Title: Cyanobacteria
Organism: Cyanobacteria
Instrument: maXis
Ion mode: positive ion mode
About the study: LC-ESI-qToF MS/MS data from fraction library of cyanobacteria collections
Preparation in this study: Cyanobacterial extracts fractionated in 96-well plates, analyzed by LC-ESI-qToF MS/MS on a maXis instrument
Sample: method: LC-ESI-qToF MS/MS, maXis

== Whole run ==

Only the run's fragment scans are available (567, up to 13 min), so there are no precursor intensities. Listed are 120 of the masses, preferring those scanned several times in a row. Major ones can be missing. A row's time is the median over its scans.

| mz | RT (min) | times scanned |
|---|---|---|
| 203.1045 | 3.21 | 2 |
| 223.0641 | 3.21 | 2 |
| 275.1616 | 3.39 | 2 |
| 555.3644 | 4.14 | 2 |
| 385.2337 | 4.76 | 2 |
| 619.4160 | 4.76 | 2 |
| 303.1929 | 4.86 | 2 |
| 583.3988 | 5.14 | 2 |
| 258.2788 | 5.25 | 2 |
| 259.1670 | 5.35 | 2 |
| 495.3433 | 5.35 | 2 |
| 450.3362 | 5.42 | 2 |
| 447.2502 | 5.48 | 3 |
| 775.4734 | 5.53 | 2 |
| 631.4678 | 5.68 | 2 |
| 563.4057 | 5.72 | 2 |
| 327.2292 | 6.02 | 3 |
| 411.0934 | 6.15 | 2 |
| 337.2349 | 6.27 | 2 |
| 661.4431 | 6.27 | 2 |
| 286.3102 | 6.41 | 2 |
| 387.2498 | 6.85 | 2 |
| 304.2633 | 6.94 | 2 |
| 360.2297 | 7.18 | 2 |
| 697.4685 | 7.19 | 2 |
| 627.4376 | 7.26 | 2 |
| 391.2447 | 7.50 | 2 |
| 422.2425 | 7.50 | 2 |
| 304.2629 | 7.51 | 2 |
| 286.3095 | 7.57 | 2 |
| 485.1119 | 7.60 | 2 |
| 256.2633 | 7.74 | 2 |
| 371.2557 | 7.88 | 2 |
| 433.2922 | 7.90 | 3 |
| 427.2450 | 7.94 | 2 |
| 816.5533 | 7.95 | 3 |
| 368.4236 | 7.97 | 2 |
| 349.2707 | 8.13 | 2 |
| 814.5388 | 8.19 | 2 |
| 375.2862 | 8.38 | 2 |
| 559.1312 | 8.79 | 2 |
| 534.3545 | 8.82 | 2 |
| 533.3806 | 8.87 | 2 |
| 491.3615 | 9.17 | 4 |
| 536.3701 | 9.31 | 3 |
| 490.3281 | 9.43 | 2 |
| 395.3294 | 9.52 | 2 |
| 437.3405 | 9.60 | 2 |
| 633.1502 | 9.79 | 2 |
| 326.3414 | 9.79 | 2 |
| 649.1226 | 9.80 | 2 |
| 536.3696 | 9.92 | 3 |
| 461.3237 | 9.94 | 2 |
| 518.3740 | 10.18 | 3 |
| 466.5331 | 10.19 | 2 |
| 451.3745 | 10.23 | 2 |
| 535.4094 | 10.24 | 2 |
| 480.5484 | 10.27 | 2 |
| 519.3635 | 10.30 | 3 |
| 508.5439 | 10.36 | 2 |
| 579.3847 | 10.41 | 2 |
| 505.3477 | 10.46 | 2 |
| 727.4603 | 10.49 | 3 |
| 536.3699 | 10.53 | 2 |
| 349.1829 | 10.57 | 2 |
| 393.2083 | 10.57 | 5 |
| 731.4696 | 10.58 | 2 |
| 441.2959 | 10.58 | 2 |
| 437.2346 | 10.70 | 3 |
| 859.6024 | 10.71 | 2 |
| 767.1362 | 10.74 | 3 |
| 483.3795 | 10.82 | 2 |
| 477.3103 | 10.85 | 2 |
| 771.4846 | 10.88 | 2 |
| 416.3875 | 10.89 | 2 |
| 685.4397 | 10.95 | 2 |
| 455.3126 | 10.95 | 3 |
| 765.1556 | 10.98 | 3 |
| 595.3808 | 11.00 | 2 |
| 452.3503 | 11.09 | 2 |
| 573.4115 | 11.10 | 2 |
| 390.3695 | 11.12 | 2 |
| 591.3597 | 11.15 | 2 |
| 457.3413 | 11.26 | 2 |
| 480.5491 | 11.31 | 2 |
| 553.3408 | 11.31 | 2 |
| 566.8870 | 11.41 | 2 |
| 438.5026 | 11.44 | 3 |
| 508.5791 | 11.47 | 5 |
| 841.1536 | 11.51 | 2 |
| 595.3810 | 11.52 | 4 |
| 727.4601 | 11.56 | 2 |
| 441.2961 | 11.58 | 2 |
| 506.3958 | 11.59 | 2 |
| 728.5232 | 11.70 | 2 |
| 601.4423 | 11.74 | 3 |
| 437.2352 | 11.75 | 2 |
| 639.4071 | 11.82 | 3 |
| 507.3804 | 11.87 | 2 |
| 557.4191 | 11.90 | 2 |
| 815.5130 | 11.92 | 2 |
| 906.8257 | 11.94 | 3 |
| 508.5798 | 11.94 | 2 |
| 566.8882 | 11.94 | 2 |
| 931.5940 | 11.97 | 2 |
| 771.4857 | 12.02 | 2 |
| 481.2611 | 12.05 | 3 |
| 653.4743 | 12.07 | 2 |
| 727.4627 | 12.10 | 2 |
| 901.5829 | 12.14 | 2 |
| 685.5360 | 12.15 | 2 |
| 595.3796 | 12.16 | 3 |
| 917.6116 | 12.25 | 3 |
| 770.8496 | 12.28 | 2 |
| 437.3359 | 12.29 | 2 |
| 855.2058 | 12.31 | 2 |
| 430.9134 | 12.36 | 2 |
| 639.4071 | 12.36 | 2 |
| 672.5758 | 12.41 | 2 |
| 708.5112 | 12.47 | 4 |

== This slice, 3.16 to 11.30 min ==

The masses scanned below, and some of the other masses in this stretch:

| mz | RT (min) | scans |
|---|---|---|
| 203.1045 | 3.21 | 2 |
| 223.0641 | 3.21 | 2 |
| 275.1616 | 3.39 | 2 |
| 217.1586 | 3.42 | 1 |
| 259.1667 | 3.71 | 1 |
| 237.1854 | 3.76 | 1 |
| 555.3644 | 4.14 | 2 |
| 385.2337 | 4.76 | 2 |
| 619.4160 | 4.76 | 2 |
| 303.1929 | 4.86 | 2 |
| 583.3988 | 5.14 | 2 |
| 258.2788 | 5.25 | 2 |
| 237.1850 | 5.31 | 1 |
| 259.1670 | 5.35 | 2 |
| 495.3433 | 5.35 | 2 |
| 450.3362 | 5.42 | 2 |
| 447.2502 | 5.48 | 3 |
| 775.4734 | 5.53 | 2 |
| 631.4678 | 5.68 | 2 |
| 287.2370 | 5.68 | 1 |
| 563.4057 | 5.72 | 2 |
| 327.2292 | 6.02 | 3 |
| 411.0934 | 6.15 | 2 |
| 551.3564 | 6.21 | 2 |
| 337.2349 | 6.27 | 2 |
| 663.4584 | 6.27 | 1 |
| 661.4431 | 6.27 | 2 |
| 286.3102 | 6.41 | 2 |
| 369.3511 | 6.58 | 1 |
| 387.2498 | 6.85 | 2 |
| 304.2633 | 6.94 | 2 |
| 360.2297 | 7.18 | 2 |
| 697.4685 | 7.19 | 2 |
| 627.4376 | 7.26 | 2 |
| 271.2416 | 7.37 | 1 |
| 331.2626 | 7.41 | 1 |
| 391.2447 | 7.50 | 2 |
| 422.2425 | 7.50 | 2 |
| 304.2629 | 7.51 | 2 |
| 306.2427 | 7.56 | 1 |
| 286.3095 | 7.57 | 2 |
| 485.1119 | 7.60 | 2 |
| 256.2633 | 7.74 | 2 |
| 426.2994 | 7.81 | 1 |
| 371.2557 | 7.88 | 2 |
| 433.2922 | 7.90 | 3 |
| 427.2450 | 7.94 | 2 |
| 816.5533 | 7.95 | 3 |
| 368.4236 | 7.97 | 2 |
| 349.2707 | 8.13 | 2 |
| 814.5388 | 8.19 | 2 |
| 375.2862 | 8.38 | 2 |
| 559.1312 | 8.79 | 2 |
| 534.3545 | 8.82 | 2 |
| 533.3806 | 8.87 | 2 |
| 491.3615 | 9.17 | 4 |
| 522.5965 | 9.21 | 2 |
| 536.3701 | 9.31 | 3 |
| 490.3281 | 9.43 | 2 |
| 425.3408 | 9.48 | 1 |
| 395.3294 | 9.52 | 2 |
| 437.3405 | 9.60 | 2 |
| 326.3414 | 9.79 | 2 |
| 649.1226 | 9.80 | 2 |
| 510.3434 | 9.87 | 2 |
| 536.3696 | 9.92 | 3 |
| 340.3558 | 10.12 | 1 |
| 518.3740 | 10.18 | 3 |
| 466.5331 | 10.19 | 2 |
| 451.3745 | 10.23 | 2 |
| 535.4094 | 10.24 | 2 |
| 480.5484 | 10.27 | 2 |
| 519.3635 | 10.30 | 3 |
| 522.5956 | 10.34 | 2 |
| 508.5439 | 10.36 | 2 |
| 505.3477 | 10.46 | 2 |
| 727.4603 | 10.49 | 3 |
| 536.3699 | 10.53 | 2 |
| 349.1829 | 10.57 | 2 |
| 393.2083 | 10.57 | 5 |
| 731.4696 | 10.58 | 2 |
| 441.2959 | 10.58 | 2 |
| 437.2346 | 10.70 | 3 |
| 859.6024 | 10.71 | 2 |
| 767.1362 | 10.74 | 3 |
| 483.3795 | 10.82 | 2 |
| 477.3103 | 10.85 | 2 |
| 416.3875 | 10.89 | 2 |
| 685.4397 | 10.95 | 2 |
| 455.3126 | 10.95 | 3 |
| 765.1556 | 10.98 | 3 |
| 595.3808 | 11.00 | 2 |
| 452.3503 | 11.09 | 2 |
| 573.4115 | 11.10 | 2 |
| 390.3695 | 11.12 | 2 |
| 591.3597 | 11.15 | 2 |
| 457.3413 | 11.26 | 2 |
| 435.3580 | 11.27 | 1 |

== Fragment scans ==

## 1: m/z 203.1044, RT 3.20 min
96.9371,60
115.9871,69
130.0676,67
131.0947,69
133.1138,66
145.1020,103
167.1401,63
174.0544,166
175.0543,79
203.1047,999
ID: The ion is C11H16NaO2+. This ion alone may not settle the call.

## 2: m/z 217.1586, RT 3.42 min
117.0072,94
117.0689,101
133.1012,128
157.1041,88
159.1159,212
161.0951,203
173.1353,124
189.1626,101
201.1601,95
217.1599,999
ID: The ion is C15H21O+.

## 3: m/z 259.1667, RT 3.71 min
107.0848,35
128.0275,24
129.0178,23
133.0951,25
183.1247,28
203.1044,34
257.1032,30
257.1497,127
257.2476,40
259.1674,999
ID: The ion is C15H24NaO2+. This ion alone may not settle the call.

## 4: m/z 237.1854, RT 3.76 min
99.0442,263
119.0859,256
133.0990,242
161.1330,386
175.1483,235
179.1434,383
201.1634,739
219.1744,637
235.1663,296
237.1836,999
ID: The ion is C15H25O2+.
Annotated peaks:
237.1836 C15H25O2+ precursor
219.1744 C15H23O+ loss of H2O
201.1634 C15H21+ loss of 2 H2O
179.1434 C12H19O+ loss of C3H6O
175.1483 C13H19+ loss of C2H6O2
161.1330 C12H17+ loss of C3H8O2
119.0859 C9H11+
99.0442 C5H7O2+

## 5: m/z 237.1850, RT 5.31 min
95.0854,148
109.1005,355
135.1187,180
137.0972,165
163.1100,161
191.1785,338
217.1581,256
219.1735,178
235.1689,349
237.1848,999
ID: Likely formula C15H24O2 ([M+H]+, ion C15H25O2+).

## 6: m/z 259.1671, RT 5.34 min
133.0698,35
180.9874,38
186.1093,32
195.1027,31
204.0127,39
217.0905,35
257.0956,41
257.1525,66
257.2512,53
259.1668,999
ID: Appears at about the same time as scan 5, and together they fit one molecule, C15H24O2, as [M+H]+ there and [M+Na]+ here. That would make the ion C15H24NaO2+.

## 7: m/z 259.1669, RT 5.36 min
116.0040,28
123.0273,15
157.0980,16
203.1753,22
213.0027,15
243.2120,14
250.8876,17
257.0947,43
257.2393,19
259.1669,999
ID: Comes out with scan 5, and the two masses fit one molecule, C15H24O2, as [M+H]+ there and [M+Na]+ here. That would make the ion C15H24NaO2+.

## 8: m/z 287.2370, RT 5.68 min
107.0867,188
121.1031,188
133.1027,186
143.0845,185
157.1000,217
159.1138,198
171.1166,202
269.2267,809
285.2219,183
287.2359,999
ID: The ion is C20H31O+.
Annotated peaks:
287.2359 C20H31O+ precursor
269.2267 C20H29+ loss of H2O
171.1166 C13H15+
157.1000 C12H13+
143.0845 C11H11+
133.1027 C10H13+
107.0867 C8H11+

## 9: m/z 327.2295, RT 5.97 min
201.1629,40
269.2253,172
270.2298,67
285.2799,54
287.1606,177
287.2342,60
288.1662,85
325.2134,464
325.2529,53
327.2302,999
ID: Best ion formula, uncertain: C22H31O2+. A better scan would help confirm this.

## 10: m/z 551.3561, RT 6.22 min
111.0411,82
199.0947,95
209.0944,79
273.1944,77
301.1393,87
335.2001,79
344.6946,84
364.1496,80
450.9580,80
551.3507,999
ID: Best ion formula, uncertain: C29H52NaO8+. This ion alone may not settle the call.

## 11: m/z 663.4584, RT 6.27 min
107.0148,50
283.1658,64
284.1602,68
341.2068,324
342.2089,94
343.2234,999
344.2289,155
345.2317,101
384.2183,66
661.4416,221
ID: The ion is C40H64NaO6+.

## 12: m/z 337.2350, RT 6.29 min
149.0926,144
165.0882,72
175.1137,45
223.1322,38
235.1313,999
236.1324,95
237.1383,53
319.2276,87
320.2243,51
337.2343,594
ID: A weak lead: FA 18:1;O2, C18H34O4, [M+Na]+.
Annotated peaks:
337.2343 C18H34NaO4+ precursor
319.2276 C18H32NaO3+ loss of H2O
235.1313 C12H20NaO3+
175.1137 C12H15O+
165.0882 C8H14NaO2+
149.0926 C8H14NaO+

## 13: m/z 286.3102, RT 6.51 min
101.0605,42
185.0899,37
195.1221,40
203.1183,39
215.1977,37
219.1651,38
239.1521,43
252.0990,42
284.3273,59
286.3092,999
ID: Best ion formula, uncertain: C18H40NO+. A better scan would help confirm this.

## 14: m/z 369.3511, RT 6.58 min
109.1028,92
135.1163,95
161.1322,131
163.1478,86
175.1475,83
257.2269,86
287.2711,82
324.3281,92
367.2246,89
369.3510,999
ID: Best ion formula, uncertain: C27H45+.
Annotated peaks:
369.3510 C27H45+ precursor
287.2711 C21H35+ loss of C6H10
257.2269 C19H29+
175.1475 C13H19+
163.1478 C12H19+
161.1322 C12H17+
135.1163 C10H15+
109.1028 C8H13+

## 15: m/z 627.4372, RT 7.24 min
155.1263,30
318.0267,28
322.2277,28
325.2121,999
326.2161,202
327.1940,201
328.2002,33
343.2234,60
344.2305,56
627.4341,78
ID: The ion is C40H60NaO4+.
Annotated peaks:
627.4341 C40H60NaO4+ precursor
325.2121 C20H30NaO2+

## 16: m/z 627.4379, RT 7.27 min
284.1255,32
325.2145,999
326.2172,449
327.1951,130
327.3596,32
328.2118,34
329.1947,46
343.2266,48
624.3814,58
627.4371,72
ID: The ion is C40H60NaO4+. A better scan would help confirm this.

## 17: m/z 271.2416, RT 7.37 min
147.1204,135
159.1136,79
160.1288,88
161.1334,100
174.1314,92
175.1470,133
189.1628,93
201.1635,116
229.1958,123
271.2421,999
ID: Best ion formula, uncertain: C20H31+.

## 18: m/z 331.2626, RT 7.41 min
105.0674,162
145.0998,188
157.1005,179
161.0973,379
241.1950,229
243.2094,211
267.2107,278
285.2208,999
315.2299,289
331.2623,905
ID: Best ion formula, uncertain: C22H35O2+.
Annotated peaks:
331.2623 C22H35O2+ precursor
315.2299 C21H31O2+ loss of CH4
285.2208 C20H29O+ loss of C2H6O
267.2107 C20H27+
243.2094 C18H27+ loss of C4H8O2
241.1950 C18H25+ loss of C4H10O2
161.0973 C11H13O+
157.1005 C12H13+
145.0998 C11H13+

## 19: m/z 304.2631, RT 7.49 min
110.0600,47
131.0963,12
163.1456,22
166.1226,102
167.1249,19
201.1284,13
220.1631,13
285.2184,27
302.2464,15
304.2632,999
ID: Best ion formula, uncertain: C20H34NO+. A better scan would help confirm this.
Ranked candidates for C20H33NO [M+H]+:
Phenylethylamide 303.3, CCCCCCCCCCCC(=O)NCCc1ccccc1 0.20
3-phenyl-N-undecylpropanamide, CCCCCCCCCCCNC(=O)CCc1ccccc1 0.03
none of these 0.77
Annotated peaks:
304.2632 C20H34NO+ precursor
166.1226 C10H16NO+
110.0600 C6H8NO+

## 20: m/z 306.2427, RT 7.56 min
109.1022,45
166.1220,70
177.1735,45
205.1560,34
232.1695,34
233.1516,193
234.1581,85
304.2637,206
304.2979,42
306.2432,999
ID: Best ion formula, uncertain: C19H32NO2+.

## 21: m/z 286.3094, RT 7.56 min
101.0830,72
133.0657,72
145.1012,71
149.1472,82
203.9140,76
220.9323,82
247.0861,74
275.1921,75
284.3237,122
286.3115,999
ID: Best ion formula, uncertain: C18H40NO+. A better scan would help confirm this.

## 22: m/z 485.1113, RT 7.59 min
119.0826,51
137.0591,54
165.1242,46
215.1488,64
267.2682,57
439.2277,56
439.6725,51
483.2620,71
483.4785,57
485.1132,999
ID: Best ion formula, uncertain: C23H21F3N2NaO3S+. This ion alone may not settle the call.

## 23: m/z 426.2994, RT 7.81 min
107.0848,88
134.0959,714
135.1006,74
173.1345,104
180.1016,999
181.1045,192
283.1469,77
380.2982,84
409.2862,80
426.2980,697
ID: Likely Spongidepsin, C#CCCCC1CC(C)CCC(C)CC(C)C(=O)N(C)C(Cc2ccccc2)C(=O)O1 (C27H39NO3, [M+H]+).
Ranked candidates for C27H39NO3 [M+H]+:
Spongidepsin, C#CCCCC1CC(C)CCC(C)CC(C)C(=O)N(C)C(Cc2ccccc2)C(=O)O1 0.71
none of these 0.29
Annotated peaks:
426.2980 C27H40NO3+ precursor
380.2982 C26H38NO+ loss of CH2O2
180.1016 C10H14NO2+
134.0959 C9H12N+
107.0848 C8H11+

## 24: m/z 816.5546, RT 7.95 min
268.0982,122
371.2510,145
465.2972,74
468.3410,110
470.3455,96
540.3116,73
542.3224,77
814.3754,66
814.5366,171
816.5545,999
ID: Best ion formula, uncertain: C44H80O11P+. What was isolated is the M+1 isotope of that ion.

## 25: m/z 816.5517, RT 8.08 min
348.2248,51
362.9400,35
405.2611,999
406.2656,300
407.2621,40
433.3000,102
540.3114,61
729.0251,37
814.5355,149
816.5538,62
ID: Best ion formula, uncertain: C44H80O11P+.

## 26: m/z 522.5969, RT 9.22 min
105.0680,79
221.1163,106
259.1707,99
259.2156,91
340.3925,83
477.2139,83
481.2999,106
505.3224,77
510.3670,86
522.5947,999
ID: Best ion formula, uncertain: C36H76N+.

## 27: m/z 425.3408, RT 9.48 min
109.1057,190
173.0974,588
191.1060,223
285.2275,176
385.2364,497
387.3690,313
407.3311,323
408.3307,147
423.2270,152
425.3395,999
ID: Best ion formula, uncertain: C29H45O2+. Much of the strong signal is not assigned to this ion.

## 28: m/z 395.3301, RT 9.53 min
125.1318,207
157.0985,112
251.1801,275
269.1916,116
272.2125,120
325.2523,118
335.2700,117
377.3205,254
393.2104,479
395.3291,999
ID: Best ion formula, uncertain: C28H43O+.
Ranked candidates for C28H42O [M+H]+:
CC(C)C(C)C=CC(C)C1CCC2C3=CC=C4CC(O)C=CC4(C)C3CCC21C 0.12
dehydroergosterol, CC(C)C(C)C=CC(C)C1CCC2C3=CC=C4CC(O)CCC4(C)C3=CCC21C 0.09
24-methylcholesta-5,7,14,22-tetraen-3beta-ol, CC(C)C(C)C=CC(C)C1CC=C2C3=CC=C4CC(O)CCC4(C)C3CCC21C 0.07
none of these 0.72
Annotated peaks:
395.3291 C28H43O+ precursor
377.3205 C28H41+ loss of H2O
335.2700 C25H35+ loss of C3H8O
325.2523 C23H33O+ loss of C5H10
269.1916 C19H25O+
251.1801 C19H23+
125.1318 C9H17+

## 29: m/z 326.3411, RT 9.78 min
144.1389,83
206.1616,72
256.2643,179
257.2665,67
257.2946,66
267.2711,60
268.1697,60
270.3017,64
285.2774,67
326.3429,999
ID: Best ion formula, uncertain: C21H44NO+. A better scan would help confirm this.

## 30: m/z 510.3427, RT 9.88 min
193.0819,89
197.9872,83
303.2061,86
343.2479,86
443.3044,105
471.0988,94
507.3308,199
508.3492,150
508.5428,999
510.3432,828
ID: Best ion formula, uncertain: C28H48NO7+. This spectrum alone may not be enough to confirm it.

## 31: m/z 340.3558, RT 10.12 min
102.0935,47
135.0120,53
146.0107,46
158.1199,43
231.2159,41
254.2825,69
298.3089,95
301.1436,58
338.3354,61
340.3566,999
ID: Best ion formula, uncertain: C22H46NO+. A better scan would help confirm this.

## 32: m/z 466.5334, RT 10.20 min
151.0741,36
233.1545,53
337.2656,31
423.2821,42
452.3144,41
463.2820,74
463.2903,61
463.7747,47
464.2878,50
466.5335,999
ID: Best ion formula, uncertain: C32H68N+. A better scan would help confirm this.

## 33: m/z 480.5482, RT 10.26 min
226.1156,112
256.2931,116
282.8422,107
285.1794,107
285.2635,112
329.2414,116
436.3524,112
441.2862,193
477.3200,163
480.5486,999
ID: Best ion formula, uncertain: C33H70N+. A better scan would help confirm this. Much of the strong signal is not assigned to this ion.

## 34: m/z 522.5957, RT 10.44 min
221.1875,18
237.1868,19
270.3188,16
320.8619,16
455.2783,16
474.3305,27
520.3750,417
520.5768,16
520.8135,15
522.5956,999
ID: Best ion formula, uncertain: C36H76N+. A better scan would help confirm this.

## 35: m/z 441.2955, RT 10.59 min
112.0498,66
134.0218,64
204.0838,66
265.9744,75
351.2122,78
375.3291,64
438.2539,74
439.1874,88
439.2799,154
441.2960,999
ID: Best ion formula, uncertain: C26H42NaO4+. A better scan would help confirm this.

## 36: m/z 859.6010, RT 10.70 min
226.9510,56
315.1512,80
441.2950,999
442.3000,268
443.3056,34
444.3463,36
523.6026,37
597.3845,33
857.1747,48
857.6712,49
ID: The ion is C52H84NaO8+. Class: Benzene and substituted derivatives.

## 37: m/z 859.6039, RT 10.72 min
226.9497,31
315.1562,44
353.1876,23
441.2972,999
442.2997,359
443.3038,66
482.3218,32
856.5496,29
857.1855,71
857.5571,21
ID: The ion is C52H84NaO8+. Class: Benzene and substituted derivatives.

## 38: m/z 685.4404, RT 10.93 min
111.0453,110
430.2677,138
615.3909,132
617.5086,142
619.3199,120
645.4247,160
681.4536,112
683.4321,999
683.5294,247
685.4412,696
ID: Best ion formula, uncertain: C42H63NaO4P+. This ion alone may not settle the call.

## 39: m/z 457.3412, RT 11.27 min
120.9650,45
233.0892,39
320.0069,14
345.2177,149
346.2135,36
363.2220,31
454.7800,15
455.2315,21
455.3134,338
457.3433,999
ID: The ion is C24H51NaO4P+.

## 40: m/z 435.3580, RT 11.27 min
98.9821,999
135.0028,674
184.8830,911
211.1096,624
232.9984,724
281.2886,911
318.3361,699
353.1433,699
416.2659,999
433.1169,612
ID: Best ion formula, uncertain: C24H52O4P+. Much of the strong signal is not assigned to this ion.

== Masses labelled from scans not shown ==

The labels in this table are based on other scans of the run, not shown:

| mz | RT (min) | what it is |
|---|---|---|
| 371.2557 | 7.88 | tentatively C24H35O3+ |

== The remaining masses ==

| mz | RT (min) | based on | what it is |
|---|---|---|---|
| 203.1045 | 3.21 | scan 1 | probably C11H16NaO2+ |
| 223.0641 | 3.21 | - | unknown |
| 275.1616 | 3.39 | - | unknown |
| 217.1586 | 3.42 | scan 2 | probably C15H21O+ |
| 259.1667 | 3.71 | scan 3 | probably C15H24NaO2+ |
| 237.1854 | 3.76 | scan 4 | C15H25O2+ |
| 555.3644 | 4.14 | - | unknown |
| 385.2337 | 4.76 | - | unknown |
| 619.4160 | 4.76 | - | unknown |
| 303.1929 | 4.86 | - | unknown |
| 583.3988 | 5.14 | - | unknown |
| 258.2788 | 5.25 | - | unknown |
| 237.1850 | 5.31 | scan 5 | probably C15H24O2 [M+H]+ |
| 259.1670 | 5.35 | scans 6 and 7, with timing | probably [M+Na]+ of the molecule that gives 237.1850 (C15H24O2) |
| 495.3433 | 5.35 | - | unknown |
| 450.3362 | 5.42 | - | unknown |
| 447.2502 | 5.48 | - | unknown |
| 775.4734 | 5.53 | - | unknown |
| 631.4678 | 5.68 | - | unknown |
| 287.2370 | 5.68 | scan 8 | C20H31O+ |
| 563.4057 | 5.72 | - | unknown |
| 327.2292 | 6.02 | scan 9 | tentatively C22H31O2+ |
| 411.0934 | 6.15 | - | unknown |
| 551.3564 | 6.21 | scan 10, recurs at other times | tentatively C29H52NaO8+ (perhaps background, or a peak's tail) |
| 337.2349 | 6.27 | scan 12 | tentatively FA 18:1;O2, C18H34O4 [M+Na]+ |
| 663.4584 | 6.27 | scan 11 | C40H64NaO6+ |
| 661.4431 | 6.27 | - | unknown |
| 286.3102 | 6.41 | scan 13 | tentatively C18H40NO+ |
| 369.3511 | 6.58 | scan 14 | tentatively C27H45+ |
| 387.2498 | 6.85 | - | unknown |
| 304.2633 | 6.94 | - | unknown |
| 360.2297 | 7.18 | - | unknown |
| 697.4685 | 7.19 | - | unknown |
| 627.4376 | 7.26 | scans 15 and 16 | C40H60NaO4+ |
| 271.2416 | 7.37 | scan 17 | tentatively C20H31+ |
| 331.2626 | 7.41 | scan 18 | tentatively C22H35O2+ |
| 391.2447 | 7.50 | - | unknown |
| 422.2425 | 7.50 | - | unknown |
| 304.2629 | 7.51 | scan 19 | tentatively C20H34NO+ |
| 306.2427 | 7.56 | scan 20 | tentatively C19H32NO2+ |
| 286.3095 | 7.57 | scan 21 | tentatively C18H40NO+ |
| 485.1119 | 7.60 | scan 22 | tentatively C23H21F3N2NaO3S+ |
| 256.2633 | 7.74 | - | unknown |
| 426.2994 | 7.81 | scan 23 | likely Spongidepsin, C27H39NO3 [M+H]+ |
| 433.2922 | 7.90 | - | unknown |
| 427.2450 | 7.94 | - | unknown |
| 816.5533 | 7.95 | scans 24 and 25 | perhaps an isotope peak of C44H80O11P+ |
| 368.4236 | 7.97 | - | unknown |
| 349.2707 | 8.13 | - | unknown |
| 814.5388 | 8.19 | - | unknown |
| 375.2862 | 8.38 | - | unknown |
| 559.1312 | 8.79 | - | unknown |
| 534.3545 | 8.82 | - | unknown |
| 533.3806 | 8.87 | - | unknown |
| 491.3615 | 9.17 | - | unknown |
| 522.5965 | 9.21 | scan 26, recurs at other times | tentatively C36H76N+ (perhaps background, or a peak's tail) |
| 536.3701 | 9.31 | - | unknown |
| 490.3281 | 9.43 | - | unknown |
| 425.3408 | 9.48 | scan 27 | tentatively C29H45O2+ (the spectrum may be mixed) |
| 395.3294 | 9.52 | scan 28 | tentatively C28H43O+ |
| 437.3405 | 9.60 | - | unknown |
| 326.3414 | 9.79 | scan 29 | tentatively C21H44NO+ |
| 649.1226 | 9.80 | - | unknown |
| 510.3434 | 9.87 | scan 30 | tentatively C28H48NO7+ |
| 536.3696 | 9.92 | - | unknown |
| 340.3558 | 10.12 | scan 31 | tentatively C22H46NO+ |
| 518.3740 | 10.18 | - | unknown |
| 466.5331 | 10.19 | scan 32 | tentatively C32H68N+ |
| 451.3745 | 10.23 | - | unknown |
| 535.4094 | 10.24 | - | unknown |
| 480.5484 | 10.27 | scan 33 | tentatively C33H70N+ (the spectrum may be mixed) |
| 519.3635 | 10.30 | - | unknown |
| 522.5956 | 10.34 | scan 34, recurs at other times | tentatively C36H76N+ (perhaps background, or a peak's tail) |
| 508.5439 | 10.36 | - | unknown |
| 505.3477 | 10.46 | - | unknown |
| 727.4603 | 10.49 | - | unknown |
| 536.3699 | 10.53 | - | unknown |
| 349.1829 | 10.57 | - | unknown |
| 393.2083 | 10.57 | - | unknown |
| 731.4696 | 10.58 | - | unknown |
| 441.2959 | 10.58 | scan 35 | tentatively C26H42NaO4+ |
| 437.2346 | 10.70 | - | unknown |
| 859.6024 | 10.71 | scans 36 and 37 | C52H84NaO8+ |
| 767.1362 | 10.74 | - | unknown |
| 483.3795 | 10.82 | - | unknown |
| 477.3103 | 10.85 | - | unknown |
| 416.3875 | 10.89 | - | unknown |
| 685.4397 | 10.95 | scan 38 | tentatively C42H63NaO4P+ |
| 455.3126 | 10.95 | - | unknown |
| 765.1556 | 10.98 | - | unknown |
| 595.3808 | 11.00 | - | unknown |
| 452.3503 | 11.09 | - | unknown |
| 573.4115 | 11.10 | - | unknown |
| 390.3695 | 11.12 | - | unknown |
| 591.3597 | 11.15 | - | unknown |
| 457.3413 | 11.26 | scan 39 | probably C24H51NaO4P+ |
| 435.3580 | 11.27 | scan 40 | tentatively C24H52O4P+ (the spectrum may be mixed) |

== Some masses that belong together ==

- At 5.31 min, 2 masses probably come from one molecule, C15H24O2: 237.1850 [M+H]+ and 259.1670 [M+Na]+.